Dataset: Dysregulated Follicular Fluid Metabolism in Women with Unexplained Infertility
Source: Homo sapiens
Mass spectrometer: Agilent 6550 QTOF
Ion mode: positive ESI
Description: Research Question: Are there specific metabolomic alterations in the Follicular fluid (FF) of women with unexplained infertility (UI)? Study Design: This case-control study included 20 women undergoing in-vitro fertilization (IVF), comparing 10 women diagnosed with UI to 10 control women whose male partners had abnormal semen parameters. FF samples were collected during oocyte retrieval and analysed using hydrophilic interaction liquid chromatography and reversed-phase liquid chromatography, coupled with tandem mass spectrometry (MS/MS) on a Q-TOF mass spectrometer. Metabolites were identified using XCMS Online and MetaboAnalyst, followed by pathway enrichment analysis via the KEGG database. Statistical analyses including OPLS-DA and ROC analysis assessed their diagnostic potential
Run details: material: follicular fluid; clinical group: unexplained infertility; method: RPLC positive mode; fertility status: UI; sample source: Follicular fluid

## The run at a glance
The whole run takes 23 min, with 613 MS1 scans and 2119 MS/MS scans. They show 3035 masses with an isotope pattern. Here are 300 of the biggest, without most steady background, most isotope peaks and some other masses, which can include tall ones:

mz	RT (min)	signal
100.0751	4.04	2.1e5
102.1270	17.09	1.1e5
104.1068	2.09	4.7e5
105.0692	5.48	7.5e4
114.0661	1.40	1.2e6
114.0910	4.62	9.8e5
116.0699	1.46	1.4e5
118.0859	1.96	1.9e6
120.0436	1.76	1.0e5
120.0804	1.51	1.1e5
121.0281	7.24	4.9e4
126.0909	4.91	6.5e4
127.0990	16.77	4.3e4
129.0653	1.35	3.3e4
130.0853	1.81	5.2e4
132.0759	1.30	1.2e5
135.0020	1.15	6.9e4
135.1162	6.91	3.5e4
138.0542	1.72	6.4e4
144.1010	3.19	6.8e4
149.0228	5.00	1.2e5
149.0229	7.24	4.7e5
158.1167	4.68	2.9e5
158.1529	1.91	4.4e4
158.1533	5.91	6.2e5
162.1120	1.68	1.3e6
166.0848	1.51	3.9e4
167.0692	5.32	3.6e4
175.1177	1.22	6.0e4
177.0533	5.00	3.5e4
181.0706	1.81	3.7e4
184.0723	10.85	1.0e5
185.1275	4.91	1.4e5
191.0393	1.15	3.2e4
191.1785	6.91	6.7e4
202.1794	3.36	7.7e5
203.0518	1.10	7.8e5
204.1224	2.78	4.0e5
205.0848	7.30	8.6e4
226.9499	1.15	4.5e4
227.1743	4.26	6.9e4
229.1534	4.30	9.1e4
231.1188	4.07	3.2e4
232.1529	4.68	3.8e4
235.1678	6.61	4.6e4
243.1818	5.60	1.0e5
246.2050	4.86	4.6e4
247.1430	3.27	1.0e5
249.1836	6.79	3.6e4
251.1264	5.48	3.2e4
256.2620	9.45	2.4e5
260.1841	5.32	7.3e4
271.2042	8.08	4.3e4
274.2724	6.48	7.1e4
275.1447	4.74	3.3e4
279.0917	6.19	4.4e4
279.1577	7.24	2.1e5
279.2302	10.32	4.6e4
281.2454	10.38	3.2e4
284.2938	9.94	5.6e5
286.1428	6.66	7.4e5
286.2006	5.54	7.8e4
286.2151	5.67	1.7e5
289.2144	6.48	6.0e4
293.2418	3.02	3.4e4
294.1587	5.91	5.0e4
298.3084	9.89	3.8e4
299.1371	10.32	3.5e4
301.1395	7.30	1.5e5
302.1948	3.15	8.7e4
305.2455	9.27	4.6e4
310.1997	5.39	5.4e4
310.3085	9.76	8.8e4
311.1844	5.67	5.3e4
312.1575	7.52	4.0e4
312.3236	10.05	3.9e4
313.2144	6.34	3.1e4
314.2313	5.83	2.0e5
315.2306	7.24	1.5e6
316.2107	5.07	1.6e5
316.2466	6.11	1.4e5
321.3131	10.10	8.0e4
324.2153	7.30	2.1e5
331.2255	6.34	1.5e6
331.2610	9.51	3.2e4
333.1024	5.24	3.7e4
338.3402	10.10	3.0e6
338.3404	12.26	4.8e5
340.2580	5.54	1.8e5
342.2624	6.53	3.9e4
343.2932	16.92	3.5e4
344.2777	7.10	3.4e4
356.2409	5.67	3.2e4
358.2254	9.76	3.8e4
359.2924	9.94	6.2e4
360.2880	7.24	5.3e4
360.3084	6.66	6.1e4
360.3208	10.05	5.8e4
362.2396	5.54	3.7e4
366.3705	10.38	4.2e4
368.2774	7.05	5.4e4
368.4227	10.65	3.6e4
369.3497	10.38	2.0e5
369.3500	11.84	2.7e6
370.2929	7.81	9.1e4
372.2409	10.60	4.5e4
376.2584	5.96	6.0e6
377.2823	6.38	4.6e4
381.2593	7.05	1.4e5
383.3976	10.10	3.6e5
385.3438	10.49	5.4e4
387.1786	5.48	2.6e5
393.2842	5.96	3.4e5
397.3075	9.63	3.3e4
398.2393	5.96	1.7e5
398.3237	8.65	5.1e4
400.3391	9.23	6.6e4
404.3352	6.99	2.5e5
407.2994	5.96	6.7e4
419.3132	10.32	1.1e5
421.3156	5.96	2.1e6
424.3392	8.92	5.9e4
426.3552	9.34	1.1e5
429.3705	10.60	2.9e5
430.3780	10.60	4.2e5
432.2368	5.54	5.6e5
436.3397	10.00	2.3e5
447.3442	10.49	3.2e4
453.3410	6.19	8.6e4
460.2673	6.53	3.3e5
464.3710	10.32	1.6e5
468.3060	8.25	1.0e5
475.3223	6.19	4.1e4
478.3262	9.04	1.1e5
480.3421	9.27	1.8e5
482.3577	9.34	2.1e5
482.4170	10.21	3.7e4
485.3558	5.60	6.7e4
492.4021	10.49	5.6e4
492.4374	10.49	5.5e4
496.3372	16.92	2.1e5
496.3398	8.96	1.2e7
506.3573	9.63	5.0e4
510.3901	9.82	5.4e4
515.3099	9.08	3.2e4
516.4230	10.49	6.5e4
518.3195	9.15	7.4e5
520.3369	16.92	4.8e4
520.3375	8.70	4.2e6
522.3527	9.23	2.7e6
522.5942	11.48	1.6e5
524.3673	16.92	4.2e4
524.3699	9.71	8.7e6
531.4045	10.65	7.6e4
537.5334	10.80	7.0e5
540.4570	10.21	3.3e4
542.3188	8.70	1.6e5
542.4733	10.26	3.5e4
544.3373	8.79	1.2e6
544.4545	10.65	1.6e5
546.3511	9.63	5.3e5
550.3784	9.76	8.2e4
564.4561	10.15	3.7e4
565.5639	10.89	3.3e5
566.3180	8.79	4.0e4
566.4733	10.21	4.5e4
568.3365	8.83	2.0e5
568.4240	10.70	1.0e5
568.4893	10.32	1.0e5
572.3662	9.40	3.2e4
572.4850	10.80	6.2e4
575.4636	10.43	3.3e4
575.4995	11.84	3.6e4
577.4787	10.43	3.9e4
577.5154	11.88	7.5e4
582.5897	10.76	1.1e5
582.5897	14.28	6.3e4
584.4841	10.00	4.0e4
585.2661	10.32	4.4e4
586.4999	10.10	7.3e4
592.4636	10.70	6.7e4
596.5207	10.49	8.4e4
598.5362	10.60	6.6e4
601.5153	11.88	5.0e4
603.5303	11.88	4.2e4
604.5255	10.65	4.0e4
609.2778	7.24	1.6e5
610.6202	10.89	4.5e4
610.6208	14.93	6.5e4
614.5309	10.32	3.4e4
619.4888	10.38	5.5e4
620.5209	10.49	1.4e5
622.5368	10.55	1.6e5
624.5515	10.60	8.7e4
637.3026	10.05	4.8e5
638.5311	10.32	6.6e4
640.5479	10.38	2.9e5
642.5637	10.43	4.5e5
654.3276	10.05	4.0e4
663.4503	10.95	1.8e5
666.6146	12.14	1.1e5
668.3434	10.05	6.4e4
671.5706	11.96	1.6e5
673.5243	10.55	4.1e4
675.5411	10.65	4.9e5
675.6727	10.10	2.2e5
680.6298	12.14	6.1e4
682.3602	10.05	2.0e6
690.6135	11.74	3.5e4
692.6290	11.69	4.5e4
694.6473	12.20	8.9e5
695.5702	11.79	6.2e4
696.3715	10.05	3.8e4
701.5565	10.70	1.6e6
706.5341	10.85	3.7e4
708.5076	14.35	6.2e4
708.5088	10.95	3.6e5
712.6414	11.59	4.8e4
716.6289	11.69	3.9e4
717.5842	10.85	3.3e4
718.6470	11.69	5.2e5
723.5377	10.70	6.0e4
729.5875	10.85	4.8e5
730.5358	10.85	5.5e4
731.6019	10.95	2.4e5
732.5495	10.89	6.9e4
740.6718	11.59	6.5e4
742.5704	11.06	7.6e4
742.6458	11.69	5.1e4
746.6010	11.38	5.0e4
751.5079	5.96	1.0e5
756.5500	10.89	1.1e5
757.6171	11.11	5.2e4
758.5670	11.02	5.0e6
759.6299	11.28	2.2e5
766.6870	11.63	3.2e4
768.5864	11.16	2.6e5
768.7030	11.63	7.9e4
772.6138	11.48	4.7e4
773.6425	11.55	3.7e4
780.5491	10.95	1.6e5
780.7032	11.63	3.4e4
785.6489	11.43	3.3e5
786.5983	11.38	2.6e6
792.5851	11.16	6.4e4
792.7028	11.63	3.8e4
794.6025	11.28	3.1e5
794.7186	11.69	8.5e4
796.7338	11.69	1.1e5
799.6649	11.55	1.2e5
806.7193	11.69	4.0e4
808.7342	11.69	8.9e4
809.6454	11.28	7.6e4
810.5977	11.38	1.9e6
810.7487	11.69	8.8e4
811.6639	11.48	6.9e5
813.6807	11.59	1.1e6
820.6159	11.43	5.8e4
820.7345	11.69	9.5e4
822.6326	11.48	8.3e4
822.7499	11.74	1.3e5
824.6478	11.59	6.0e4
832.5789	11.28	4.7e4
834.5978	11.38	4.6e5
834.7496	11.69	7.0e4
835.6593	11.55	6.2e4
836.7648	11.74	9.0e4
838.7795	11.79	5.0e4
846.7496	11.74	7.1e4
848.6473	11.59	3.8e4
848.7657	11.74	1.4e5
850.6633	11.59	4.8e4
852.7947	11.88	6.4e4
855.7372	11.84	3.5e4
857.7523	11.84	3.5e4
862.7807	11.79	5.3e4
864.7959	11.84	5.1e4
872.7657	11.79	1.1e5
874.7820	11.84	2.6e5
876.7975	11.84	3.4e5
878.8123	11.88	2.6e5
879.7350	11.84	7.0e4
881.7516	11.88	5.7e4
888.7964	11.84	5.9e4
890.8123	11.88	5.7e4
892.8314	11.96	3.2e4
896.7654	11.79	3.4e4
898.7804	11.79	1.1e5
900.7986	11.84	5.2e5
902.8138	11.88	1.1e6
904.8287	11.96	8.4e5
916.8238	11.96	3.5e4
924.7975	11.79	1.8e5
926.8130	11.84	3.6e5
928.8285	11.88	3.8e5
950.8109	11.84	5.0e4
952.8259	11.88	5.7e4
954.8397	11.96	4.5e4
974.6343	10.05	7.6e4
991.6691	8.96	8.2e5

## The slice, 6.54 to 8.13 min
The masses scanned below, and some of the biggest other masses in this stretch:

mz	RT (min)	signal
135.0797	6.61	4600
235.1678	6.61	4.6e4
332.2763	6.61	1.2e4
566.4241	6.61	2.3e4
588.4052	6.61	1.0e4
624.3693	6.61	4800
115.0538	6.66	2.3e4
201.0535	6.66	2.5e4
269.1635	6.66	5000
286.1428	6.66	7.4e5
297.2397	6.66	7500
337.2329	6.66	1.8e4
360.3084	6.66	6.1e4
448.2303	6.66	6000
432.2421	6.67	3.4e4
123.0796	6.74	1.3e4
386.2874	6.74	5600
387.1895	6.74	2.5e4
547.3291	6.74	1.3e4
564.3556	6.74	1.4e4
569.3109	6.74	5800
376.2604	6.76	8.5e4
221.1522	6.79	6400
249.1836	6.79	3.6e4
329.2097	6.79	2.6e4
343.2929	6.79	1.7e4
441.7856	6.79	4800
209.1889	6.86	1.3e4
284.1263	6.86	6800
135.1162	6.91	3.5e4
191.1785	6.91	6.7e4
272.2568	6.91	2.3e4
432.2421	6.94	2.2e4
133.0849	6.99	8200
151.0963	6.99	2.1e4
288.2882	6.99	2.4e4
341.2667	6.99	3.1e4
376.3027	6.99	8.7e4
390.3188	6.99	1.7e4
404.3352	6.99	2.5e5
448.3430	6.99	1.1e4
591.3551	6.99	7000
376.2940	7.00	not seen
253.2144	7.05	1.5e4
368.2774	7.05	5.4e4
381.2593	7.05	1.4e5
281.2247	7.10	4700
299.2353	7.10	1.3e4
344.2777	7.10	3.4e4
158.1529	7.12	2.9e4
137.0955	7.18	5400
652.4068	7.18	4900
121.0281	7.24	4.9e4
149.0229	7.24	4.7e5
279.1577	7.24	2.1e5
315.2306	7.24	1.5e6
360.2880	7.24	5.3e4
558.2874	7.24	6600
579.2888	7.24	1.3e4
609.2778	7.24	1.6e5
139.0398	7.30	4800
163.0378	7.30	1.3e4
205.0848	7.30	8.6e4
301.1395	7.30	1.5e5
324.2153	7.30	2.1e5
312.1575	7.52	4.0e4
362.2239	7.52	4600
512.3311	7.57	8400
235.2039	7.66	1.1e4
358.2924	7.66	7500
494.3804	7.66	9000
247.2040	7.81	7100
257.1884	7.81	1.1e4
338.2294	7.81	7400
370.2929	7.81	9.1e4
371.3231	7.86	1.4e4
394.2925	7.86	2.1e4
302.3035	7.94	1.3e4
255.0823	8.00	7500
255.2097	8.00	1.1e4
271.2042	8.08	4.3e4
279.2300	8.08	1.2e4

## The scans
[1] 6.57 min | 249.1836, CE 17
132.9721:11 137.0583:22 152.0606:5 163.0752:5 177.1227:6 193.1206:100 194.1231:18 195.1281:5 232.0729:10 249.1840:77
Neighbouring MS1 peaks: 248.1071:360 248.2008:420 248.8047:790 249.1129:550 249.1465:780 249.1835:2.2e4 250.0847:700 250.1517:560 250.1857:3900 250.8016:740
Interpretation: Composition C16H25O2+; not identified further. May be an in-source fragment. Estimated probability 0.92.
Annotated peaks:
  137.0583 C8H9O2+ (loss of C8H16)
  163.0752 C10H11O2+ (loss of C6H14)
  193.1206 C12H17O2+ (loss of C4H8)
  249.1840 C16H25O2+ precursor

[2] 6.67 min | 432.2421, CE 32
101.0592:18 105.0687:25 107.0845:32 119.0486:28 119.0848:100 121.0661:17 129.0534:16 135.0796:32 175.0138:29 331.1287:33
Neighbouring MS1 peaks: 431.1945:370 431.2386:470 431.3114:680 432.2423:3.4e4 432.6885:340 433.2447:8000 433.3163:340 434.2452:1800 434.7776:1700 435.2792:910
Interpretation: Low-mass fragments fit 135.0796 C9H11O+, 119.0848 C9H11+, 107.0845 C8H11+, 105.0687 C8H9+, 101.0592 C5H9O2+. No formula scored well. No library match.

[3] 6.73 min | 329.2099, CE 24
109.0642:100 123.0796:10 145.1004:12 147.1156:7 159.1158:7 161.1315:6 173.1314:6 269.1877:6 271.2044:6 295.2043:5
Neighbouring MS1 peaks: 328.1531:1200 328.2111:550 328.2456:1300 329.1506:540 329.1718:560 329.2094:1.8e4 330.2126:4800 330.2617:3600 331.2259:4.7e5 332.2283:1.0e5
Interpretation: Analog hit: 17alpha-hydroxyprogesterone | CC(=O)C1(O)CCC2C3CC=C4CC(=O)CCC4(C)C3CCC21C | [M+H]+ | delta -2.0157 | -H2. 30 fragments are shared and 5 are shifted. Ion C21H29O3+, neutral C21H28O3. The scaffold is a hypothesis.
Annotated peaks:
  109.0642 C7H9O+
  123.0796 C8H11O+
  145.1004 C11H13+ (loss of C10H16O3)
  147.1156 C11H15+ (loss of C10H14O3)
  159.1158 C12H15+ (loss of C9H14O3)
  161.1315 C12H17+ (loss of C9H12O3)
  173.1314 C13H17+ (loss of C8H12O3)
  269.1877 C19H25O+ (loss of C2H4O2)
  271.2044 C19H27O+ (loss of C2H2O2)

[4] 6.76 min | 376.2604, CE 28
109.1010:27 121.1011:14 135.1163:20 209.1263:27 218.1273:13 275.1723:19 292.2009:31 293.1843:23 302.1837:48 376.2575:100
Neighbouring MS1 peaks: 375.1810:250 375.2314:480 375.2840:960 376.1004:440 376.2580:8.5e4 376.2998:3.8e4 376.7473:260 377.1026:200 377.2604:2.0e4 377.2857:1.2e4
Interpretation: Low-mass fragments fit 135.1163 C10H15+, 109.1010 C8H13+. No formula scored well. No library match.

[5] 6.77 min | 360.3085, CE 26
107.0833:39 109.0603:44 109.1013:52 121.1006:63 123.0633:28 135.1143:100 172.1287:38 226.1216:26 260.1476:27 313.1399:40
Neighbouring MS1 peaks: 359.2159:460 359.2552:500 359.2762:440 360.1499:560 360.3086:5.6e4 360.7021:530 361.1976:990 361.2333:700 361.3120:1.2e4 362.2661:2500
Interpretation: Ion formula probably C20H42NO4+. The call may need more than this one scan. Some main peaks are unassigned, so the spectrum may be mixed.

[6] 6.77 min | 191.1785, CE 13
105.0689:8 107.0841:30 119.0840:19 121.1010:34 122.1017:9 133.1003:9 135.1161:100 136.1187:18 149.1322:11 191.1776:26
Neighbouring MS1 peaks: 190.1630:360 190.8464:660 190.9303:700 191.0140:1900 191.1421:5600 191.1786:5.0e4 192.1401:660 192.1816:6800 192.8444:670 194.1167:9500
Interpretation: Composition C14H23+; not identified further. Estimated probability 0.99.
Annotated peaks:
  105.0689 C8H9+ (loss of C6H14)
  107.0841 C8H11+ (loss of C6H12)
  119.0840 C9H11+ (loss of C5H12)
  121.1010 C9H13+ (loss of C5H10)
  133.1003 C10H13+ (loss of C4H10)
  135.1161 C10H15+ (loss of C4H8)
  149.1322 C11H17+ (loss of C3H6)
  191.1776 C14H23+ precursor

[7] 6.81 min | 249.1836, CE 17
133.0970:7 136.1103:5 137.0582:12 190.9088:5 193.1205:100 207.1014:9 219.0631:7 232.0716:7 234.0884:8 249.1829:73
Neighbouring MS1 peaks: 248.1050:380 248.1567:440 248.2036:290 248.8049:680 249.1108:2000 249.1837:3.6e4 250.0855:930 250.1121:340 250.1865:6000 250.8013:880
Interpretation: Ion formula probably C16H25O2+. Estimated probability 0.84.
Annotated peaks:
  137.0582 C8H9O2+ (loss of C8H16)
  193.1205 C12H17O2+ (loss of C4H8)
  249.1829 C16H25O2+ precursor

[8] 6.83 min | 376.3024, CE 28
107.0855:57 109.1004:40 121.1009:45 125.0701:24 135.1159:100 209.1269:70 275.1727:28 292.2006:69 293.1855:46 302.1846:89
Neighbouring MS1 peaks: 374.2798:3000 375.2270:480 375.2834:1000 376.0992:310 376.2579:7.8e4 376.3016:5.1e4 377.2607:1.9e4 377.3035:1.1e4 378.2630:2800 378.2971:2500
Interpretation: Low-mass fragments fit 135.1159 C10H15+, 125.0701 C6H9N2O+, 121.1009 C9H13+, 109.1004 C8H13+, 107.0855 C8H11+. No formula scored well. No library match. The spectrum may be mixed.

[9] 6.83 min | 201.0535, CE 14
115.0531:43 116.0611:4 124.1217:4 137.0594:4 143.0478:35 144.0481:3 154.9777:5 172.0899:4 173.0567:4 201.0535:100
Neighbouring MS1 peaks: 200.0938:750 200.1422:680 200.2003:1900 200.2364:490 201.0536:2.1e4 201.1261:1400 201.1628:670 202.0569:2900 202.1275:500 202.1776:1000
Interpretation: Composition C12H9O3+; not identified further. Estimated probability 0.99.
Annotated peaks:
  115.0531 C9H7+ (loss of C3H2O3)
  143.0478 C10H7O+ (loss of C2H2O2)
  201.0535 C12H9O3+ precursor

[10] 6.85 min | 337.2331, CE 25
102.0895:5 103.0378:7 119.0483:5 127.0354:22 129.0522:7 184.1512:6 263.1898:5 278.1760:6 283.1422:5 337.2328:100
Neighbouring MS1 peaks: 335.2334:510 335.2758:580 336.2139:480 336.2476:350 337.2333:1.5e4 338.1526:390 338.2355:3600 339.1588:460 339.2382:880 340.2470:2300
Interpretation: Low-mass fragments fit 103.0378 C4H7O3+. No formula scored well. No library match.

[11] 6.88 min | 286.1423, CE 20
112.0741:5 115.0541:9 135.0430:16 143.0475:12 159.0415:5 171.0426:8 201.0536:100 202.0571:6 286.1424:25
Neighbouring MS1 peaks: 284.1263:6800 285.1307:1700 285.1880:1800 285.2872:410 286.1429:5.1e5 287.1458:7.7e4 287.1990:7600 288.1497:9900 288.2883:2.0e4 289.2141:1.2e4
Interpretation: [M+H]+, C17H19NO3, c12ccc(C=CC=CC(=O)N3CCCCC3)cc1OCO2, Piperine [level 2]. (Alkaloids and derivatives).
Annotated peaks:
  112.0741 C6H10NO+ (loss of C11H10O2)
  115.0541 C9H7+ (loss of C8H13NO3)
  135.0430 C8H7O2+ (loss of C9H13NO)
  143.0475 C10H7O+ (loss of C7H13NO2)
  171.0426 C11H7O2+ (loss of C6H13NO)
  201.0536 C12H9O3+ (loss of C5H11N)
  286.1424 C17H20NO3+ precursor

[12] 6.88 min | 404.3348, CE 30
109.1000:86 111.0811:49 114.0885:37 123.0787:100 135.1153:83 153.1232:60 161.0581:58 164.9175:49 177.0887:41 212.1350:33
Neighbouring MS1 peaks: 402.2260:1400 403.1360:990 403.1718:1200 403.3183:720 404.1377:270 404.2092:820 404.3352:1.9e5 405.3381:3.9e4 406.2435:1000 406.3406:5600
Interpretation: Low-mass fragments fit 109.1000 C8H13+. No formula scored well. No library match.

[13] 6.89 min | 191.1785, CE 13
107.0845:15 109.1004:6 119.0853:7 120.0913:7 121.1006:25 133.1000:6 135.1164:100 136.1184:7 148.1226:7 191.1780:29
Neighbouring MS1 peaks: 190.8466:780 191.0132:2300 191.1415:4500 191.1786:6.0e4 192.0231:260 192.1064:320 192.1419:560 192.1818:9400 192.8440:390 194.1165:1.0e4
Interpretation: Composition C14H23+; not identified further. Estimated probability 0.99.
Annotated peaks:
  107.0845 C8H11+ (loss of C6H12)
  109.1004 C8H13+ (loss of C6H10)
  119.0853 C9H11+ (loss of C5H12)
  121.1006 C9H13+ (loss of C5H10)
  133.1000 C10H13+ (loss of C4H10)
  135.1164 C10H15+ (loss of C4H8)
  191.1780 C14H23+ precursor

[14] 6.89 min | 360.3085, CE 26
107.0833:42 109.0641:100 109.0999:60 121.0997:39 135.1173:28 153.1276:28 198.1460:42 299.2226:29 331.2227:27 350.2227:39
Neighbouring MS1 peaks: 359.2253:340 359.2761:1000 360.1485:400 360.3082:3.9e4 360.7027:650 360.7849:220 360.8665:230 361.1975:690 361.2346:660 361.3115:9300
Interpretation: Low-mass fragments fit 109.0999 C8H13+, 109.0641 C7H9O+. No formula scored well. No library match.

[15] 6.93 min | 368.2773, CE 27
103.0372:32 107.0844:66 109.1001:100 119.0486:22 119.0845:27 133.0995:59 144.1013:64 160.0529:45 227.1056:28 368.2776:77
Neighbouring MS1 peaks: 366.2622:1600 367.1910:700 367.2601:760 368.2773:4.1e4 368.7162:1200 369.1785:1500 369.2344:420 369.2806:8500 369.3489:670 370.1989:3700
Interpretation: Ion formula probably C21H38NO4+. Estimated probability 0.84.
Annotated peaks:
  107.0844 C8H11+
  109.1001 C8H13+
  119.0486 C8H7O+
  119.0845 C9H11+
  133.0995 C10H13+
  144.1013 C7H14NO2+
  368.2776 C21H38NO4+ precursor

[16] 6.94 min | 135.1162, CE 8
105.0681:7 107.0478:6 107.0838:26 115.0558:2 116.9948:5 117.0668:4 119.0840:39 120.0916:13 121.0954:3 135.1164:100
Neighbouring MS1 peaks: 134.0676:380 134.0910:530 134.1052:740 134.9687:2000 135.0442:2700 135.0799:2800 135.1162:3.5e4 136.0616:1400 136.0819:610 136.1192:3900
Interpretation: Comes out with scan 6, which has this ion among its fragments, so it may be a piece broken off in the ion source. From this scan alone: Composition C10H15+; not identified further. May be an in-source fragment.

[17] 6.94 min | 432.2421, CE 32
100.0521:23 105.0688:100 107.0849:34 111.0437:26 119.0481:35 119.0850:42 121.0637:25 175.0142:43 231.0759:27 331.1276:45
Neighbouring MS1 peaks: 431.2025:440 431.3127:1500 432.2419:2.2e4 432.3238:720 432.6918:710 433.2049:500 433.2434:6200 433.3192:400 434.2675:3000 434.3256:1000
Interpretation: Low-mass fragments fit 119.0850 C9H11+, 111.0437 C6H7O2+, 107.0849 C8H11+, 105.0688 C8H9+. No formula scored well. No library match.

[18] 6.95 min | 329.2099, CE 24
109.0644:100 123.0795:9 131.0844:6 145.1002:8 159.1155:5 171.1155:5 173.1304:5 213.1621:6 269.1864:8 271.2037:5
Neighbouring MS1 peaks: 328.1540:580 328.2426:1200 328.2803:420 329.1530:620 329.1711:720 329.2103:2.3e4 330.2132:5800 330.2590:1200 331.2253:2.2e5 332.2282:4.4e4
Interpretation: Ion C21H29O3+, likely [M+H]+ of C21H28O3; structure open. Estimated probability 0.75. Class: Steroids and steroid derivatives.
Structure candidates, most likely first:
  CC(=O)C12OC1CC1C3CCC4=CC(=O)CCC4(C)C3CCC12C as [M+H]+, p=22%
  CC12CCC(=O)C=C1CCC1C2CCC2(C)C1CCC21OCC1=O as [M+H]+, p=12%
  CC(=O)C1(OO)CCC2C3CCC4=CC(=O)CCC4(C)C3CCC21C as [M+H-H2O]+, p=6%
  21-Hydroxypregna-4,16-diene-3,20-dione, CC12CCC(=O)C=C1CCC1C2CCC2(C)C(C(=O)CO)=CCC12 as [M+H]+, p=5%
  other, p=55%
Annotated peaks:
  109.0644 C7H9O+
  123.0795 C8H11O+
  131.0844 C10H11+ (loss of C11H18O3)
  145.1002 C11H13+ (loss of C10H16O3)
  159.1155 C12H15+ (loss of C9H14O3)
  171.1155 C13H15+ (loss of C8H14O3)
  213.1621 C16H21+ (loss of C5H8O3)
  271.2037 C19H27O+ (loss of C2H2O2)

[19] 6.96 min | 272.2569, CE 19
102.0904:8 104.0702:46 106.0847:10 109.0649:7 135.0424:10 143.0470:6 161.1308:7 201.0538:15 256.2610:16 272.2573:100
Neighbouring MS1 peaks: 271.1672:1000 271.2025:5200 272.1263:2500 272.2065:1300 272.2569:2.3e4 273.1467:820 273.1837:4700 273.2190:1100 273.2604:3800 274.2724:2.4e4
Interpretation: Ion formula probably C16H34NO2+. The call may need more than this one scan.

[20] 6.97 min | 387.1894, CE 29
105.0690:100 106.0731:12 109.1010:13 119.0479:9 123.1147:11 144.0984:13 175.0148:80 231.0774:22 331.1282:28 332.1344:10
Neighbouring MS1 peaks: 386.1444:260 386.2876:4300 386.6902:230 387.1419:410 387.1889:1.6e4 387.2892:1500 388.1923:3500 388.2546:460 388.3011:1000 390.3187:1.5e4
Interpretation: Low-mass fragments fit 109.1010 C8H13+, 105.0690 C8H9+. No formula scored well. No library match.

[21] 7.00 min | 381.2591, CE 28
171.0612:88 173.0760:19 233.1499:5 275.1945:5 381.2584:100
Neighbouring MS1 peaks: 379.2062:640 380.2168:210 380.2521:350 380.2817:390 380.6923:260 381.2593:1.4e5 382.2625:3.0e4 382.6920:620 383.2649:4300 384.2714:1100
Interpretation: Ion formula probably C20H38NaO5+. Estimated probability 0.67.
Annotated peaks:
  171.0612 C6H12NaO4+
  233.1499 C13H22NaO2+ (loss of C7H16O3)
  381.2584 C20H38NaO5+ precursor

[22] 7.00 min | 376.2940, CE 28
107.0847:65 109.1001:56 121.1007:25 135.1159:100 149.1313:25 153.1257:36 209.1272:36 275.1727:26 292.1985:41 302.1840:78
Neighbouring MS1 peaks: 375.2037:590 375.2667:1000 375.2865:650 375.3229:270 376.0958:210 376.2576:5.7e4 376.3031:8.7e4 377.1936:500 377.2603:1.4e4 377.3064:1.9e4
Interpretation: Low-mass fragments fit 149.1313 C11H17+, 135.1159 C10H15+, 121.1007 C9H13+, 109.1001 C8H13+, 107.0847 C8H11+. No formula scored well. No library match.

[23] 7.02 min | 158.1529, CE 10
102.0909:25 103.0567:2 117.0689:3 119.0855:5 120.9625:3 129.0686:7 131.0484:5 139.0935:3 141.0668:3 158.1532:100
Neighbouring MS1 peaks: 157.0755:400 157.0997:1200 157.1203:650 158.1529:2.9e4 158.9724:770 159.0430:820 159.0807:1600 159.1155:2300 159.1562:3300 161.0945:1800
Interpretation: Ion formula probably C9H20NO+. The call may need more than this one scan.

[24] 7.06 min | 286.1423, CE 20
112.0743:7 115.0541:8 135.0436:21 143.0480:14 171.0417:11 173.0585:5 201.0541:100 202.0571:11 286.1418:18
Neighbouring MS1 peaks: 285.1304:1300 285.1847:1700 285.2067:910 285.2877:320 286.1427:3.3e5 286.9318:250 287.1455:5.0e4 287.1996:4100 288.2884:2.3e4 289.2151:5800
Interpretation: [M+H]+, C17H19NO3, O=C(C=CC=Cc1ccc2c(c1)OCO2)N1CCCCC1, Piperine [level 2].
Annotated peaks:
  112.0743 C6H10NO+ (loss of C11H10O2)
  115.0541 C9H7+ (loss of C8H13NO3)
  135.0436 C8H7O2+ (loss of C9H13NO)
  143.0480 C10H7O+ (loss of C7H13NO2)
  173.0585 C11H9O2+ (loss of C6H11NO)
  201.0541 C12H9O3+ (loss of C5H11N)
  286.1418 C17H20NO3+ precursor

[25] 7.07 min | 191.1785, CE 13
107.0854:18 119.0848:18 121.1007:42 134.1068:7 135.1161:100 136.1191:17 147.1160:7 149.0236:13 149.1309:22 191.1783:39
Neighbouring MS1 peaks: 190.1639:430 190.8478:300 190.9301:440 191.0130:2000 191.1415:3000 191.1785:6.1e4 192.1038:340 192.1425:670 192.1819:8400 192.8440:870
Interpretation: Composition C14H23+; not identified further. Estimated probability 0.99.
Annotated peaks:
  107.0854 C8H11+ (loss of C6H12)
  119.0848 C9H11+ (loss of C5H12)
  121.1007 C9H13+ (loss of C5H10)
  135.1161 C10H15+ (loss of C4H8)
  147.1160 C11H15+ (loss of C3H8)
  149.1309 C11H17+ (loss of C3H6)
  191.1783 C14H23+ precursor

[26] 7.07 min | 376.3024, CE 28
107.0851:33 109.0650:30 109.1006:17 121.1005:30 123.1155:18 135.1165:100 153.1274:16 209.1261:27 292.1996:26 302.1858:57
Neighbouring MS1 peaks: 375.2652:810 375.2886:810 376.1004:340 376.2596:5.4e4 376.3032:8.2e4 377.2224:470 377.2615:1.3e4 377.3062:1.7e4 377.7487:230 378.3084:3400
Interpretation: Low-mass fragments fit 135.1165 C10H15+, 123.1155 C9H15+, 121.1005 C9H13+, 109.1006 C8H13+, 107.0851 C8H11+. No formula scored well. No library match.

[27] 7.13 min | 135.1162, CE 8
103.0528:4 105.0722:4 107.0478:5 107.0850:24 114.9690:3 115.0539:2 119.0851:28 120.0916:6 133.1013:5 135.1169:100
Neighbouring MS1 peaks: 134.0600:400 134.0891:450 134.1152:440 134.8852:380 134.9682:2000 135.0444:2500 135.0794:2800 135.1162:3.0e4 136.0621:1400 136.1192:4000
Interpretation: This mass peaks at the same time as that of scan 6, which has this ion among its fragments, so it may be a piece formed before the scan. From this scan alone: Composition C10H15+; not identified further. May be an in-source fragment. Estimated probability 0.97.
Annotated peaks:
  107.0850 C8H11+ (loss of C2H4)
  119.0851 C9H11+ (loss of CH4)
  135.1169 C10H15+ precursor

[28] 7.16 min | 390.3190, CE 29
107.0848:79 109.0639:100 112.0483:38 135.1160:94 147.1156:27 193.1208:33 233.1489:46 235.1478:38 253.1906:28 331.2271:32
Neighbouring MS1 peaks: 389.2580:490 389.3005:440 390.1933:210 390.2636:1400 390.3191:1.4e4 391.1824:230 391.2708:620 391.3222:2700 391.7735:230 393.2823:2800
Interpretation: Low-mass fragments fit 147.1156 C11H15+, 135.1160 C10H15+, 109.0639 C7H9O+, 107.0848 C8H11+. Ranked ion formulas (unconfirmed): C21H44NO5+, score 0.40. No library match.

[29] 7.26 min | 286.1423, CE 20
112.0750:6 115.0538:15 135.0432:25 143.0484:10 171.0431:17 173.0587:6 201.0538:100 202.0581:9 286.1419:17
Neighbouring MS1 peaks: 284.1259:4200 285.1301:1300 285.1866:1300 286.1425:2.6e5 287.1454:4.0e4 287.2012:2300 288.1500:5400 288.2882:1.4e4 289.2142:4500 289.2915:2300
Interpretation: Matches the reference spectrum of Piperine. Formula C17H19NO3, ion [M+H]+, structure O=C(C=CC=Cc1ccc2c(c1)OCO2)N1CCCCC1.
Annotated peaks:
  112.0750 C6H10NO+ (loss of C11H10O2)
  115.0538 C9H7+ (loss of C8H13NO3)
  135.0432 C8H7O2+ (loss of C9H13NO)
  143.0484 C10H7O+ (loss of C7H13NO2)
  171.0431 C11H7O2+ (loss of C6H13NO)
  173.0587 C11H9O2+ (loss of C6H11NO)
  201.0538 C12H9O3+ (loss of C5H11N)
  286.1419 C17H20NO3+ precursor

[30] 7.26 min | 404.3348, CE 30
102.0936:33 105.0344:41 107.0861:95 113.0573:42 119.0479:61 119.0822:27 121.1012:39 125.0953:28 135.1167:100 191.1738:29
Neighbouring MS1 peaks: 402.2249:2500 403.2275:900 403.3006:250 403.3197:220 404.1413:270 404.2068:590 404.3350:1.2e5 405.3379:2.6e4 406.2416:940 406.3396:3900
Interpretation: Low-mass fragments fit 125.0953 C8H13O+. No formula scored well. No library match.

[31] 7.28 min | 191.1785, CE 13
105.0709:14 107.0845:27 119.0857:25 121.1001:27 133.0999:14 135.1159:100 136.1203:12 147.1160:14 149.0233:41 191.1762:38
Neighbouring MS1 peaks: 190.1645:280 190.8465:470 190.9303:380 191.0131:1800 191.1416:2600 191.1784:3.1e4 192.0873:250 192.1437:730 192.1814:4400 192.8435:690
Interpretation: Ion formula probably C14H23+. The call may need more than this one scan. Estimated probability 0.84.
Annotated peaks:
  107.0845 C8H11+ (loss of C6H12)
  119.0857 C9H11+ (loss of C5H12)
  121.1001 C9H13+ (loss of C5H10)
  133.0999 C10H13+ (loss of C4H10)
  135.1159 C10H15+ (loss of C4H8)
  147.1160 C11H15+ (loss of C3H8)
  191.1762 C14H23+ precursor

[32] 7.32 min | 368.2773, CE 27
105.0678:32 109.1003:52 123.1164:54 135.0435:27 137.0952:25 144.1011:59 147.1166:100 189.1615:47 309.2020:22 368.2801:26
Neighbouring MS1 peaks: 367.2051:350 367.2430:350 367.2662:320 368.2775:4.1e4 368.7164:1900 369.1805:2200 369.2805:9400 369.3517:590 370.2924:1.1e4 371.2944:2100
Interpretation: Low-mass fragments fit 144.1011 C7H14NO2+, 137.0952 C9H13O+, 123.1164 C9H15+, 109.1003 C8H13+. No formula scored well. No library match.

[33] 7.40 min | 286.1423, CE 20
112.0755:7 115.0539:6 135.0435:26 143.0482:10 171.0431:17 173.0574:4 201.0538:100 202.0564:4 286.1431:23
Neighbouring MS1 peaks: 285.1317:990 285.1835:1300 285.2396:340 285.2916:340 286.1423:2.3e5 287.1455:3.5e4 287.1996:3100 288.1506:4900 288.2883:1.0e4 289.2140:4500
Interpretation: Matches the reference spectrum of Piperine. Formula C17H19NO3, ion [M+H]+, structure O=C(C=CC=Cc1ccc2c(c1)OCO2)N1CCCCC1.
Annotated peaks:
  112.0755 C6H10NO+ (loss of C11H10O2)
  115.0539 C9H7+ (loss of C8H13NO3)
  135.0435 C8H7O2+ (loss of C9H13NO)
  143.0482 C10H7O+ (loss of C7H13NO2)
  171.0431 C11H7O2+ (loss of C6H13NO)
  201.0538 C12H9O3+ (loss of C5H11N)
  286.1431 C17H20NO3+ precursor

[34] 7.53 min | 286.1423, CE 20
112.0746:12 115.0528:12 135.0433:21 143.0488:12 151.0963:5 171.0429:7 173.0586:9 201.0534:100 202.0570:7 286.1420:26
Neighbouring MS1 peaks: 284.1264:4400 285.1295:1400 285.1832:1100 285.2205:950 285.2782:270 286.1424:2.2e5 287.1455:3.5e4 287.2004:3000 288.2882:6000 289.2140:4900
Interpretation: Neutral formula C17H19NO3 ([M+H]+); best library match Piperine, SMILES O=C(C=CC=Cc1ccc2c(c1)OCO2)N1CCCCC1.
Annotated peaks:
  112.0746 C6H10NO+ (loss of C11H10O2)
  115.0528 C9H7+ (loss of C8H13NO3)
  135.0433 C8H7O2+ (loss of C9H13NO)
  143.0488 C10H7O+ (loss of C7H13NO2)
  171.0429 C11H7O2+ (loss of C6H13NO)
  173.0586 C11H9O2+ (loss of C6H11NO)
  201.0534 C12H9O3+ (loss of C5H11N)
  286.1420 C17H20NO3+ precursor

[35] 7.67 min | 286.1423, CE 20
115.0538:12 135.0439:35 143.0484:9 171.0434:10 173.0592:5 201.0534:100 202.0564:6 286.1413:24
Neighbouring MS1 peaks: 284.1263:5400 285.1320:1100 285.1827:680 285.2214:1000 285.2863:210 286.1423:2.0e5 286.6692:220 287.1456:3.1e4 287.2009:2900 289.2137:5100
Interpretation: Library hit: Piperine; C17H19NO3; [M+H]+; O=C(C=CC=Cc1ccc2c(c1)OCO2)N1CCCCC1. (Alkaloids and derivatives).
Annotated peaks:
  115.0538 C9H7+ (loss of C8H13NO3)
  135.0439 C8H7O2+ (loss of C9H13NO)
  143.0484 C10H7O+ (loss of C7H13NO2)
  171.0434 C11H7O2+ (loss of C6H13NO)
  173.0592 C11H9O2+ (loss of C6H11NO)
  201.0534 C12H9O3+ (loss of C5H11N)
  286.1413 C17H20NO3+ precursor

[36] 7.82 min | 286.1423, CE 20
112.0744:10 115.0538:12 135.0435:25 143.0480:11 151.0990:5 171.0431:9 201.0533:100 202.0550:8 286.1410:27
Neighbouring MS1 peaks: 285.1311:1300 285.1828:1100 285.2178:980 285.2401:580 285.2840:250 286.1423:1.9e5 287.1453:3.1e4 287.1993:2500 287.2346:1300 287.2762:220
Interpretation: Level 2: Piperine | C17H19NO3 | [M+H]+ | O=C(C=CC=Cc1ccc2c(c1)OCO2)N1CCCCC1. Compound class: Alkaloids and derivatives.
Annotated peaks:
  112.0744 C6H10NO+ (loss of C11H10O2)
  115.0538 C9H7+ (loss of C8H13NO3)
  135.0435 C8H7O2+ (loss of C9H13NO)
  143.0480 C10H7O+ (loss of C7H13NO2)
  171.0431 C11H7O2+ (loss of C6H13NO)
  201.0533 C12H9O3+ (loss of C5H11N)
  286.1410 C17H20NO3+ precursor

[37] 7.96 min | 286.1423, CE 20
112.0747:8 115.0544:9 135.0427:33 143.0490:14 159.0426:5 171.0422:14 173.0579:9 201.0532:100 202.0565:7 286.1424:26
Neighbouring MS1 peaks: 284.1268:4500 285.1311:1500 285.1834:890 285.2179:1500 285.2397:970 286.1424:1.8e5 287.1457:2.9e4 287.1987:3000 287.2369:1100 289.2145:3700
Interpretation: Level 2: Piperine | C17H19NO3 | [M+H]+ | O=C(C=CC=Cc1ccc2c(c1)OCO2)N1CCCCC1. (Alkaloids and derivatives).
Annotated peaks:
  112.0747 C6H10NO+ (loss of C11H10O2)
  115.0544 C9H7+ (loss of C8H13NO3)
  135.0427 C8H7O2+ (loss of C9H13NO)
  143.0490 C10H7O+ (loss of C7H13NO2)
  159.0426 C10H7O2+ (loss of C7H13NO)
  171.0422 C11H7O2+ (loss of C6H13NO)
  173.0579 C11H9O2+ (loss of C6H11NO)
  201.0532 C12H9O3+ (loss of C5H11N)
  286.1424 C17H20NO3+ precursor

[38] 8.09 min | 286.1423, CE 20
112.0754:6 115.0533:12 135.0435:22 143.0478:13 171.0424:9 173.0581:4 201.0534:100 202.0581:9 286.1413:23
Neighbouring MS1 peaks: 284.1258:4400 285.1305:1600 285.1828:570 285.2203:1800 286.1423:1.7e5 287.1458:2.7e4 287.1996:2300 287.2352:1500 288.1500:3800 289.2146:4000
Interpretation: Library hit: Piperine; C17H19NO3; [M+H]+; O=C(C=CC=Cc1ccc2c(c1)OCO2)N1CCCCC1. Compound class: Alkaloids and derivatives.
Annotated peaks:
  112.0754 C6H10NO+ (loss of C11H10O2)
  115.0533 C9H7+ (loss of C8H13NO3)
  135.0435 C8H7O2+ (loss of C9H13NO)
  143.0478 C10H7O+ (loss of C7H13NO2)
  171.0424 C11H7O2+ (loss of C6H13NO)
  173.0581 C11H9O2+ (loss of C6H11NO)
  201.0534 C12H9O3+ (loss of C5H11N)
  286.1413 C17H20NO3+ precursor

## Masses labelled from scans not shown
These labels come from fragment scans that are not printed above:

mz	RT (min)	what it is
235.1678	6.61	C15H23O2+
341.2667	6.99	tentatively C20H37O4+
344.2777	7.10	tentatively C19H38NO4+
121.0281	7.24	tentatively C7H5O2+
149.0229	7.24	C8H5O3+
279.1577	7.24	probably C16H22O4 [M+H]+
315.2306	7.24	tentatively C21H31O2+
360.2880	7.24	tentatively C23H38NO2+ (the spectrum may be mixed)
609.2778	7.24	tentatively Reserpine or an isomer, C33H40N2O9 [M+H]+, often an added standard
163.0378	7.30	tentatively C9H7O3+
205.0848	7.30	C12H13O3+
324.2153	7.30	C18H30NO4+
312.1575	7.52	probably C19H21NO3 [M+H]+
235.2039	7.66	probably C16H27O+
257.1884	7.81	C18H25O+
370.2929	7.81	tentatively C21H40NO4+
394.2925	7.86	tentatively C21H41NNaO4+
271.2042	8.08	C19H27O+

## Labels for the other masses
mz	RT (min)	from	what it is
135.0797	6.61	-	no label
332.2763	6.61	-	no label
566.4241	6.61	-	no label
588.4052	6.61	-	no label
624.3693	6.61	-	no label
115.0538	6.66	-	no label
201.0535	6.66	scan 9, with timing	C12H9O3+, probably an in-source fragment of the molecule that gives 286.1428 (putatively Piperine)
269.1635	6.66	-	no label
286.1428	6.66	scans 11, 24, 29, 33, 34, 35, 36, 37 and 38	putatively Piperine, C17H19NO3 [M+H]+
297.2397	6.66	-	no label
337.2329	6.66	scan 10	no label
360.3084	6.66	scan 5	tentatively C20H42NO4+ (the spectrum may be mixed)
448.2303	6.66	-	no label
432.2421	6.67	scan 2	no label
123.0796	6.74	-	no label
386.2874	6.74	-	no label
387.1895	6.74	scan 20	no label
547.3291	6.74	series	likely an ethoxylated polymer, in a series 44.026 Da apart in neutral mass
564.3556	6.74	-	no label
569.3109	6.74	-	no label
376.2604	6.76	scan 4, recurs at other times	no label (perhaps background, or a peak's tail)
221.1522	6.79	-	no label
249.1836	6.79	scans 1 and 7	C16H25O2+
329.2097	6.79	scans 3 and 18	probably C21H28O3 [M+H]+
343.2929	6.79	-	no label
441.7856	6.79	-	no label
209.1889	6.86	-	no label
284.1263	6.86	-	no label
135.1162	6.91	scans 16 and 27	probably C10H15+
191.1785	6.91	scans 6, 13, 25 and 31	C14H23+
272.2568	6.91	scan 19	tentatively C16H34NO2+
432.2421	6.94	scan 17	no label
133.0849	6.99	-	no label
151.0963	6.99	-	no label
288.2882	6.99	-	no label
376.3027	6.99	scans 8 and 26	no label
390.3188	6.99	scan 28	no label
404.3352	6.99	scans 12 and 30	no label
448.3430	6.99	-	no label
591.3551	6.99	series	likely an ethoxylated polymer, in a series 44.026 Da apart in neutral mass
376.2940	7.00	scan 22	no label
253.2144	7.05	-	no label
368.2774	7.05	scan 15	tentatively C21H38NO4+
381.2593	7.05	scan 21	tentatively C20H38NaO5+
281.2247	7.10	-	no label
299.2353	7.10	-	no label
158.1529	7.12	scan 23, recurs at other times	tentatively C9H20NO+ (perhaps background, or a peak's tail)
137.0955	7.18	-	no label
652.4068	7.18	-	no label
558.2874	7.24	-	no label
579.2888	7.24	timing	probably [2M+Na]+ of the molecule that gives 279.1577 (C16H22O4)
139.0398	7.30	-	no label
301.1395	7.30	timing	probably [M+Na]+ of the molecule that gives 279.1577 (C16H22O4)
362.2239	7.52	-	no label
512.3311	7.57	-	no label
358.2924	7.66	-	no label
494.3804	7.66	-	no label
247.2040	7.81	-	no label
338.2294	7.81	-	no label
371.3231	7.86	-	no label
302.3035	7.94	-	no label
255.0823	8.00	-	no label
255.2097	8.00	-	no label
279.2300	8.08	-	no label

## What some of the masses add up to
- At 6.66 min, 2 masses probably come from one molecule, putatively Piperine (C17H19NO3): 286.1428 [M+H]+ and 201.0535 fragment.
- At 7.24 min, 3 masses probably come from one molecule, C16H22O4: 279.1577 [M+H]+, 301.1395 [M+Na]+ and 579.2888 [2M+Na]+.